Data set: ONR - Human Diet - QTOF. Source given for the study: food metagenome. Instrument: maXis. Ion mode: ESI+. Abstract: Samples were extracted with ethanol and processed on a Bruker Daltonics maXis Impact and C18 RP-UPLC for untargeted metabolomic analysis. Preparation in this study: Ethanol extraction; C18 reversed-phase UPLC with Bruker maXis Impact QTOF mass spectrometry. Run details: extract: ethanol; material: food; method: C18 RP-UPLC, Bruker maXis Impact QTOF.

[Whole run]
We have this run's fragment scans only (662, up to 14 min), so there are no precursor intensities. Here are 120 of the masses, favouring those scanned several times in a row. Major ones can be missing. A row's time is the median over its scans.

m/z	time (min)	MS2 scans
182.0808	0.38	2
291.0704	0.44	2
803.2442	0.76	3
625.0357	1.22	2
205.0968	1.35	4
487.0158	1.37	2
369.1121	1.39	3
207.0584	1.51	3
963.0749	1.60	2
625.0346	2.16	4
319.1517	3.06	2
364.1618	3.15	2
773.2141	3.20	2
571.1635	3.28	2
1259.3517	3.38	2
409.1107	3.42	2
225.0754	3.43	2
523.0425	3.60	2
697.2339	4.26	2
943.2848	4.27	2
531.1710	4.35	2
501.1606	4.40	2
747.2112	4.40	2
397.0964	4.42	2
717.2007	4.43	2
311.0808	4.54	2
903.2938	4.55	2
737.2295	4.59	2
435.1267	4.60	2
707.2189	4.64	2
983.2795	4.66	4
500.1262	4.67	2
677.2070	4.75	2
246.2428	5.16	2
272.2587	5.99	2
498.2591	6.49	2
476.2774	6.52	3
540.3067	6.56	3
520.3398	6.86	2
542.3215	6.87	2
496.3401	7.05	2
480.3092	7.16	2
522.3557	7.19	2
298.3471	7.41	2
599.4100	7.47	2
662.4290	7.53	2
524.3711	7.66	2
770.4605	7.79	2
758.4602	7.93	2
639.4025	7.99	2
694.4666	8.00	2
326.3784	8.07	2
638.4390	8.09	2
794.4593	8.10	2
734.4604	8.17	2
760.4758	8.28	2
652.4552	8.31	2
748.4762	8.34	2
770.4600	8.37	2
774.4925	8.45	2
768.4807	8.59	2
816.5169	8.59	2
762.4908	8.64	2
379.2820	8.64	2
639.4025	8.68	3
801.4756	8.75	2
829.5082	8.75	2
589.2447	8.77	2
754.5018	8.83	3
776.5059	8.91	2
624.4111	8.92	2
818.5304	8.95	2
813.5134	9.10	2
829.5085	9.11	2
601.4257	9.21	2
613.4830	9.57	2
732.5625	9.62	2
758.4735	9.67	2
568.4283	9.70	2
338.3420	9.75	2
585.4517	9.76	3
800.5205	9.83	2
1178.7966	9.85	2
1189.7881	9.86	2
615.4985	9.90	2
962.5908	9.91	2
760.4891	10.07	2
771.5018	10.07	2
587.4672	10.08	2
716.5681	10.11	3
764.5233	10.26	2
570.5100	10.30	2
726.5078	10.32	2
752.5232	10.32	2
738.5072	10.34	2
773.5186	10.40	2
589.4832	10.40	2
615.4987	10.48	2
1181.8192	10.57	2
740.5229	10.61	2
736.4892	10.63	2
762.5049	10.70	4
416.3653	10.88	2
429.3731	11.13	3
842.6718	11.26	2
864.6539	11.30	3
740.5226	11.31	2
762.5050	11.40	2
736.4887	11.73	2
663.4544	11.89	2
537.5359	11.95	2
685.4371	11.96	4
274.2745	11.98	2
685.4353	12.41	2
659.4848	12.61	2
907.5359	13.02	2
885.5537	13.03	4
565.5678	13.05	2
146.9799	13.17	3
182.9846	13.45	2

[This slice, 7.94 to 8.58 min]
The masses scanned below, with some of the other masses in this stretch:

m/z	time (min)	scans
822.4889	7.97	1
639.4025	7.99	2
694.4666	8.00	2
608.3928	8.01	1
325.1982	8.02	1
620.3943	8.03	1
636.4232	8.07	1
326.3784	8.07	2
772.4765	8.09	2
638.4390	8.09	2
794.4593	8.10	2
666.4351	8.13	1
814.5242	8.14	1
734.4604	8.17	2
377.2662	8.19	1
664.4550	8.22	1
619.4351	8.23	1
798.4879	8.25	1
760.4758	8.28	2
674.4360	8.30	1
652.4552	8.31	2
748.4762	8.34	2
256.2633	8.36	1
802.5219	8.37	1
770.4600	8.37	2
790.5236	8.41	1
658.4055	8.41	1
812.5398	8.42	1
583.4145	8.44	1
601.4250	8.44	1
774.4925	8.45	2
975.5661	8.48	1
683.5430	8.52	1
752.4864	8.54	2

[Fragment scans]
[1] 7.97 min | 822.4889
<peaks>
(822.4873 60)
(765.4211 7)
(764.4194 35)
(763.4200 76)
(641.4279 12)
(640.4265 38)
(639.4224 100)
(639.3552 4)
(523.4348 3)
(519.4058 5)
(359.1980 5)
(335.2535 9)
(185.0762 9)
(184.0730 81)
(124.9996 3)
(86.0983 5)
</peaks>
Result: Best ion formula, uncertain: C42H74NNaO11P+. (p = 0.77).
Peak assignments: 822.4873 C42H74NNaO11P+ (precursor) | 764.4194 C39H66NaO11P+• | 335.2535 C19H36NaO3+

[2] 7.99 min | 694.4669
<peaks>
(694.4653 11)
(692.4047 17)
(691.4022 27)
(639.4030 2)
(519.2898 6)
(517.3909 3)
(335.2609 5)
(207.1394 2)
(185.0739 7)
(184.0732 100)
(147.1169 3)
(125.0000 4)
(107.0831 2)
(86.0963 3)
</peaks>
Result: Ion formula C35H69NO10P+; adduct and structure open. (p = 0.99). Class: Glycerophospholipids.
Peak assignments: 694.4653 C35H69NO10P+ (precursor) | 184.0732 C5H15NO4P+

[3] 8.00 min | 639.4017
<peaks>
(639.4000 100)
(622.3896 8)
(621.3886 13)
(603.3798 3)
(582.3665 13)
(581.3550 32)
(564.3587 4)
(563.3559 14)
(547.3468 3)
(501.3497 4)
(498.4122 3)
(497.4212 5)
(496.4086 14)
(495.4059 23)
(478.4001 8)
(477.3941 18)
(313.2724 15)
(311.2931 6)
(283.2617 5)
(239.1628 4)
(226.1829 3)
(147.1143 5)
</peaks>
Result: Mass differences fit H2O to 621.3886, 2 H2O to 603.3798.

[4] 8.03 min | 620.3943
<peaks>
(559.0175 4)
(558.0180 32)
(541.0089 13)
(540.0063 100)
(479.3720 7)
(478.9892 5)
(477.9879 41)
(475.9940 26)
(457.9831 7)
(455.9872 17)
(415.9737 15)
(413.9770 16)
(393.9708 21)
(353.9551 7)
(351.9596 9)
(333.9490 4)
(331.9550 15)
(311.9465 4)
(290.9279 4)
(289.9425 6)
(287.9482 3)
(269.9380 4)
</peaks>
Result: Best ion formula, uncertain: C31H59NO9P+. This scan alone may not settle the call. Much of the strong signal is not assigned to this ion.

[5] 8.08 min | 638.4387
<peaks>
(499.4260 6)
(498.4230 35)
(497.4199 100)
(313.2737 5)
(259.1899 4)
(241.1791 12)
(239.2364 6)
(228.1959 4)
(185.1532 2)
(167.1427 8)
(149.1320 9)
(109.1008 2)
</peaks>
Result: Ion formula C32H65NO9P+; adduct and structure open. (p = 1.00).
Peak assignments: 497.4199 C30H57O5+ | 313.2737 C19H37O3+ | 241.1791 C14H25O3+ | 239.2364 C16H31O+ | 228.1959 C13H26NO2+ | 167.1427 C11H19O+ | 149.1320 C11H17+

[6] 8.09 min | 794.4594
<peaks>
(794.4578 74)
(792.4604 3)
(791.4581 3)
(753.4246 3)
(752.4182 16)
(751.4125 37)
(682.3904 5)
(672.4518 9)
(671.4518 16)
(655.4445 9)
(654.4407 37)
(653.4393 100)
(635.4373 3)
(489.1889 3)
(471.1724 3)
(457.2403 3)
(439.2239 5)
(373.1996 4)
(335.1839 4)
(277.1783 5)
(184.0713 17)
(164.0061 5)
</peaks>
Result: Best ion formula, uncertain: C42H69NO11P+. This scan alone may not settle the call. (p = 0.70).
Peak assignments: 794.4578 C42H69NO11P+ (precursor) | 751.4125 C40H64O11P+ (C2H5N lost) | 671.4518 C40H63O8+ | 653.4393 C40H61O7+ | 439.2239 C23H36O6P+ | 373.1996 C22H29O5+ | 335.1839 C19H27O5+ | 277.1783 C17H25O3+

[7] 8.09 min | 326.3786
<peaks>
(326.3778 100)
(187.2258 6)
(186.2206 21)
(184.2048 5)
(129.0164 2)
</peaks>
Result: Ion formula C22H48N+; adduct and structure open. (p = 1.00). Class: Organonitrogen compounds.
Peak assignments: 326.3778 C22H48N+ (precursor) | 186.2206 C12H28N+ | 184.2048 C12H26N+

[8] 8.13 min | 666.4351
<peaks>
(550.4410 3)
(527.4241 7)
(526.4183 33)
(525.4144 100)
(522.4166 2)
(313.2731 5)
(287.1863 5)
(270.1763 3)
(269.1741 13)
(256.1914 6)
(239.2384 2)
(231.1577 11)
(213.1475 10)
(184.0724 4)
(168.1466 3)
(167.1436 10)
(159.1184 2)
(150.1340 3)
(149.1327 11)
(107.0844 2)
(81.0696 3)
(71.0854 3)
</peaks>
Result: Ion formula C33H65NO10P+; adduct and structure open. (p = 0.99).
Peak assignments: 525.4144 C31H57O6+ | 313.2731 C19H37O3+ | 269.1741 C15H25O4+ | 231.1577 C12H23O4+ | 213.1475 C12H21O3+ | 184.0724 C5H15NO4P+ | 149.1327 C11H17+

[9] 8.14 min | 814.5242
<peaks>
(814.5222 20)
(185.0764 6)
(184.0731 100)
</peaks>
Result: Best ion formula, uncertain: C43H77NO11P+. (p = 0.68).
Peak assignments: 814.5222 C43H77NO11P+ (precursor) | 184.0731 C5H15NO4P+

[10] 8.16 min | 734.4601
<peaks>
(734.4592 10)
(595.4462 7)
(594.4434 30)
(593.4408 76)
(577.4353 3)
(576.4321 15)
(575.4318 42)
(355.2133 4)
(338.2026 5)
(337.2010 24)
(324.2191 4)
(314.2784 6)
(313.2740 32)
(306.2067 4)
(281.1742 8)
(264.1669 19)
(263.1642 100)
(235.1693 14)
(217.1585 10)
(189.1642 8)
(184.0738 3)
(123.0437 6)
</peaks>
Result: Mass differences fit C2H8NO4P to 593.4408. Fragments with one fitting formula: 123.0437 C7H7O2+.

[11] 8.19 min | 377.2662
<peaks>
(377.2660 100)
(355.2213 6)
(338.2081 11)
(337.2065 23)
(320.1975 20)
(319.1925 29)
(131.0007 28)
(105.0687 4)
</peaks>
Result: Ion formula C21H38NaO4+; adduct and structure open. Another ion of the same compound would help confirm this.

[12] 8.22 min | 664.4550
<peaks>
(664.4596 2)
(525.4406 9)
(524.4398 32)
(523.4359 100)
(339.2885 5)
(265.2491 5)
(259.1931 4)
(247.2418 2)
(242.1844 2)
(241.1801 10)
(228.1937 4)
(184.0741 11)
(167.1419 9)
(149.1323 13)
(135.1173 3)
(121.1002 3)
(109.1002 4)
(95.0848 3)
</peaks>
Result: Ion formula C34H67NO9P+; adduct and structure open. (p = 0.92). Class: Glycerophospholipids.
Peak assignments: 664.4596 C34H67NO9P+ (precursor) | 523.4359 C32H59O5+ | 339.2885 C21H39O3+ | 241.1801 C14H25O3+ | 167.1419 C11H19O+ | 149.1323 C11H17+

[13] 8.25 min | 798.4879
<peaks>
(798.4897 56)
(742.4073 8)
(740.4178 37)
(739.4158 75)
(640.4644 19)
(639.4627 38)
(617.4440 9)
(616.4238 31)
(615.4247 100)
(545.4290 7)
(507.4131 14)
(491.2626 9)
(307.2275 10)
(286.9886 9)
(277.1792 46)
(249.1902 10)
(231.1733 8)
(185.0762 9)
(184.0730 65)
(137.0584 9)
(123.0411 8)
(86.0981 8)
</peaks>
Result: Best ion formula, uncertain: C40H74NNaO11P+. Another ion of the same compound would help confirm this. (p = 0.85).
Peak assignments: 798.4897 C40H74NNaO11P+ (precursor) | 739.4158 C37H65NaO11P+ (C3H9N lost) | 307.2275 C22H29N+• | 277.1792 C17H25O3+ | 231.1733 C16H23O+ | 137.0584 C8H9O2+ | 123.0411 C5H8NaO2+

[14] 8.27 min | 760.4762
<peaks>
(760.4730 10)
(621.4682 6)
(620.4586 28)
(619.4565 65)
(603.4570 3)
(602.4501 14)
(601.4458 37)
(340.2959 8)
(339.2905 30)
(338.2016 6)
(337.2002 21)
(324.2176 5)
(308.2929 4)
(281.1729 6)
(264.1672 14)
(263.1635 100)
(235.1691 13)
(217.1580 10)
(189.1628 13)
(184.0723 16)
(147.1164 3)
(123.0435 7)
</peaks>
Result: Ion formula C39H71NO11P+; adduct and structure open. (p = 0.96). Class: Glycerophospholipids.
Peak assignments: 760.4730 C39H71NO11P+ (precursor) | 621.4682 C37H65O7+ | 619.4565 C37H63O7+ | 601.4458 C37H61O6+ | 339.2905 C24H37N+• | 337.2002 C19H29O5+ | 281.1729 C16H25O4+ | 263.1635 C16H23O3+ | 235.1691 C15H23O2+ | 217.1580 C15H21O+ | 189.1628 C14H21+ | 184.0723 C5H15NO4P+ | 123.0435 C7H7O2+

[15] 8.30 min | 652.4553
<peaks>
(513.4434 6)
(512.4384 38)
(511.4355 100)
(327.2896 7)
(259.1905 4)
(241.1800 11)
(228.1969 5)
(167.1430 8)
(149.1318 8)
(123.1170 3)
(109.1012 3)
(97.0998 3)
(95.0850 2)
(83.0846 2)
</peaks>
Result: Mass differences fit C2H8NO4P to 511.4355. Fragments with one fitting formula: 167.1430 C11H19O+, 149.1318 C11H17+.

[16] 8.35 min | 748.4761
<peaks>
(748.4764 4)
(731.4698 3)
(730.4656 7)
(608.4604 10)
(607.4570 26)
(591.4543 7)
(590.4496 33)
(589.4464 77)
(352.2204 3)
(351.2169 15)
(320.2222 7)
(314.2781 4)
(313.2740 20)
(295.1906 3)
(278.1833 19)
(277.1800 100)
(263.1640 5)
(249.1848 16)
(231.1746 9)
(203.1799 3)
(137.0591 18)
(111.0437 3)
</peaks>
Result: Best ion formula, uncertain: C38H71NO11P+.
Peak assignments: 748.4764 C38H71NO11P+ (precursor) | 730.4656 C38H69NO10P+ (H2O lost) | 607.4570 C36H63O7+ | 589.4464 C36H61O6+ | 351.2169 C20H31O5+ | 320.2222 C19H30NO3+ | 313.2740 C19H37O3+ | 277.1800 C17H25O3+ | 263.1640 C16H23O3+ | 249.1848 C16H25O2+ | 231.1746 C16H23O+ | 137.0591 C8H9O2+

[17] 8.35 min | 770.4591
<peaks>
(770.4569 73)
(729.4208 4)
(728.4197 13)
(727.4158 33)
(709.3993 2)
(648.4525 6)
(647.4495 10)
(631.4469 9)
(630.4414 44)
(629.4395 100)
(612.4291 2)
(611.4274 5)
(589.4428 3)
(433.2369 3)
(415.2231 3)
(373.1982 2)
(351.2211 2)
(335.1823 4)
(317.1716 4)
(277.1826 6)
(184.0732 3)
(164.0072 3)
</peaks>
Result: Best ion formula, uncertain: C38H70NNaO11P+. Another ion of the same compound would help confirm this. (p = 0.50).
Peak assignments: 770.4569 C38H70NNaO11P+ (precursor) | 727.4158 C36H65NaO11P+ (C2H5N lost)

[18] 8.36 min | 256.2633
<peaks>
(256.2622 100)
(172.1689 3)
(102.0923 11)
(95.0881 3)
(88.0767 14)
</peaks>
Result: Ion formula C16H34NO+; adduct and structure open.

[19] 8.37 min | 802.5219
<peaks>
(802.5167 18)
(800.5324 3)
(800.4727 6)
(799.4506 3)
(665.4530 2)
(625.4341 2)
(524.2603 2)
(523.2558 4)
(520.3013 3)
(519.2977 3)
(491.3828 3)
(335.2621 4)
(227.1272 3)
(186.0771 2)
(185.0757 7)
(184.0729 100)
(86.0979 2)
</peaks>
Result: Best ion formula, uncertain: C42H77NO11P+. (p = 0.72).
Peak assignments: 802.5167 C42H77NO11P+ (precursor) | 184.0729 C5H15NO4P+

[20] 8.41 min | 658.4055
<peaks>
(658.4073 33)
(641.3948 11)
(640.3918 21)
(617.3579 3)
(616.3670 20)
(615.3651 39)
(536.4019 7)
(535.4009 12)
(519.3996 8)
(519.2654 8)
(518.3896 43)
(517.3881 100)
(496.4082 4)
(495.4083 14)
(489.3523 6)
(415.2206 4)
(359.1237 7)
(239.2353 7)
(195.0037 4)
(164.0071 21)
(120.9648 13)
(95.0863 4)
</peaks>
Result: Tentatively the lipid PE 27:1;O (C32H62NO9P, [M+Na]+). Another ion of the same compound would help confirm this. (p = 0.63).
Peak assignments: 658.4073 C32H62NNaO9P+ (precursor) | 640.3918 C32H60NNaO8P+ (H2O lost) | 519.3996 C30H56NaO5+ | 519.2654 C23H45NaO9P+ | 489.3523 C28H50NaO5+ | 239.2353 C16H31O+ | 164.0071 C2H8NNaO4P+

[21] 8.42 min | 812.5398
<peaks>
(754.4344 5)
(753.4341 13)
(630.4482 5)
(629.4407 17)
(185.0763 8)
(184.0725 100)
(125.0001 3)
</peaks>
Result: Best ion formula, uncertain: C44H79NO10P+. (p = 0.70). Class: Glycerophospholipids.
Peak assignments: 629.4407 C38H61O7+ | 184.0725 C5H15NO4P+

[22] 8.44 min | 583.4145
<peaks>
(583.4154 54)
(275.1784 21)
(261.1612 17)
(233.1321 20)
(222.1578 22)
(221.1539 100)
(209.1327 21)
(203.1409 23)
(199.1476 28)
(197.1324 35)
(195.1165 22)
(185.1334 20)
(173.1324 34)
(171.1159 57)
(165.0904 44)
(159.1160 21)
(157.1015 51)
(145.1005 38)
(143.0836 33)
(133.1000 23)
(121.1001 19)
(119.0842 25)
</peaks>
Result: Ion formula C40H55O3+; adduct and structure open. (p = 0.96).
Peak assignments: 583.4154 C40H55O3+ (precursor) | 275.1784 C21H23+ | 233.1321 C18H17+ | 221.1539 C14H21O2+ | 209.1327 C16H17+ | 199.1476 C15H19+ | 197.1324 C15H17+ | 195.1165 C15H15+ | 173.1324 C13H17+ | 171.1159 C13H15+ | 165.0904 C10H13O2+ | 159.1160 C12H15+ | 157.1015 C12H13+ | 145.1005 C11H13+ | 133.1000 C10H13+ | 121.1001 C9H13+ | 119.0842 C9H11+

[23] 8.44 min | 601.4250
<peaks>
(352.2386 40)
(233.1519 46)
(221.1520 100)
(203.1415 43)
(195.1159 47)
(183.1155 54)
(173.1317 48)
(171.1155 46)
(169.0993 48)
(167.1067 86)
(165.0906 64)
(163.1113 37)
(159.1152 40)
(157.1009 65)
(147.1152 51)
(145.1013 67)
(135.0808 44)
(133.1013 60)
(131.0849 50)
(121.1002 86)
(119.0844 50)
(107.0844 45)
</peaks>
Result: Ion formula C40H57O4+; adduct and structure open. (p = 1.00). Class: Prenol lipids.
Peak assignments: 352.2386 C24H32O2+• | 233.1519 C15H21O2+ | 221.1520 C14H21O2+ | 203.1415 C14H19O+ | 195.1159 C15H15+ | 183.1155 C14H15+ | 173.1317 C13H17+ | 171.1155 C13H15+ | 167.1067 C10H15O2+ | 165.0906 C10H13O2+ | 163.1113 C11H15O+ | 157.1009 C12H13+ | 145.1013 C11H13+ | 135.0808 C9H11O+ | 133.1013 C10H13+ | 131.0849 C10H11+ | 121.1002 C9H13+ | 119.0844 C9H11+ | 107.0844 C8H11+

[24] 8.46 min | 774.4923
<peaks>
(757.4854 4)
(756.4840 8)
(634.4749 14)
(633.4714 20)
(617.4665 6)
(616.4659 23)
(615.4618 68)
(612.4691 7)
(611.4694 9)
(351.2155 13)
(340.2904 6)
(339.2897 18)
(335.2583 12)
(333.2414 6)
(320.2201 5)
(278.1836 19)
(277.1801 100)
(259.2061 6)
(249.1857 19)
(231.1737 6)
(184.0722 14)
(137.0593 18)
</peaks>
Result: Best ion formula, uncertain: C40H73NO11P+. (p = 0.53).
Peak assignments: 634.4749 C38H66O7+• | 633.4714 C38H65O7+ | 615.4618 C38H63O6+ | 351.2155 C20H31O5+ | 339.2897 C21H39O3+ | 335.2583 C21H35O3+ | 333.2414 C21H33O3+ | 320.2201 C19H30NO3+ | 277.1801 C17H25O3+ | 231.1737 C16H23O+ | 184.0722 C5H15NO4P+ | 137.0593 C8H9O2+

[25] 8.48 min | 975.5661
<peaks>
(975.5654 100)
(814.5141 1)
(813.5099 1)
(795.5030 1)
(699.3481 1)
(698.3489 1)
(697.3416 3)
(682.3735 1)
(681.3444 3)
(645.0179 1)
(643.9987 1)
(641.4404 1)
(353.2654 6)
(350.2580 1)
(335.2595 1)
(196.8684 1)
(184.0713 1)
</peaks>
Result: Mass differences fit C6H10O5 to 813.5099, C6H12O6 to 795.5030.

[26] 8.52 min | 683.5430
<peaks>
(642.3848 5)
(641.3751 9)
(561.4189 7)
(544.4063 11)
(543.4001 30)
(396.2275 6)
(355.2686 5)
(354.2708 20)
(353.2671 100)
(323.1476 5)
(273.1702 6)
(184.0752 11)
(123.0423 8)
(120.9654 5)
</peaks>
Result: Ion formula C38H76NaO8+; adduct and structure open. (p = 0.95).
Peak assignments: 353.2671 C21H37O4+

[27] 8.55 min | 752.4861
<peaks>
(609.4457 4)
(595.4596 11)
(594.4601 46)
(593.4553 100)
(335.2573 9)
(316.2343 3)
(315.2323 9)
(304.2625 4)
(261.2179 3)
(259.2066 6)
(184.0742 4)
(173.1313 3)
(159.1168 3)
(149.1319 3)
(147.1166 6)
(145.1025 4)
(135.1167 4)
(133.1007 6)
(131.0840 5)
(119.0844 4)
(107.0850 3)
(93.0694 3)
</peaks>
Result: Best ion formula, uncertain: C41H71NO9P+. (p = 0.74).
Peak assignments: 609.4457 C32H66O8P+ | 593.4553 C39H61O4+ | 335.2573 C21H35O3+ | 304.2625 C20H34NO+ | 147.1166 C11H15+ | 133.1007 C10H13+ | 119.0844 C9H11+

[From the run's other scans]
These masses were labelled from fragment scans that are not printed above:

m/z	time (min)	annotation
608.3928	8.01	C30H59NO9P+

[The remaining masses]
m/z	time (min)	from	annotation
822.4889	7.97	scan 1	tentatively C42H74NNaO11P+
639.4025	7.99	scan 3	no label
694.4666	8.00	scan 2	C35H69NO10P+
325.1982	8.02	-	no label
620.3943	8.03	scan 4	tentatively C31H59NO9P+ (the spectrum may be mixed)
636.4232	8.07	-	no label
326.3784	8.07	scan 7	C22H48N+
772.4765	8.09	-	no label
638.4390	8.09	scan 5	C32H65NO9P+
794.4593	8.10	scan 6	tentatively C42H69NO11P+
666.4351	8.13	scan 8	C33H65NO10P+
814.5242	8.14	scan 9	tentatively C43H77NO11P+
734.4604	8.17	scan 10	no label
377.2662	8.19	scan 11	probably C21H38NaO4+
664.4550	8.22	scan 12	C34H67NO9P+
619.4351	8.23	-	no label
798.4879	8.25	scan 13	tentatively C40H74NNaO11P+
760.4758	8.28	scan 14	C39H71NO11P+
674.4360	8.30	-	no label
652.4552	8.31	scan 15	no label
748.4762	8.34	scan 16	tentatively C38H71NO11P+
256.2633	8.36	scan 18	probably C16H34NO+
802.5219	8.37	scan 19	tentatively C42H77NO11P+
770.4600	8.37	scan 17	tentatively C38H70NNaO11P+
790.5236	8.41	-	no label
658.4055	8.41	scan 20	tentatively PE 27:1;O, C32H62NO9P [M+Na]+
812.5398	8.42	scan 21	tentatively C44H79NO10P+
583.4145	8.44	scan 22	C40H55O3+
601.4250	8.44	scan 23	C40H57O4+
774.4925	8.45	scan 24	tentatively C40H73NO11P+
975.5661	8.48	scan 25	no label
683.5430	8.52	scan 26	C38H76NaO8+
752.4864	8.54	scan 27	tentatively C41H71NO9P+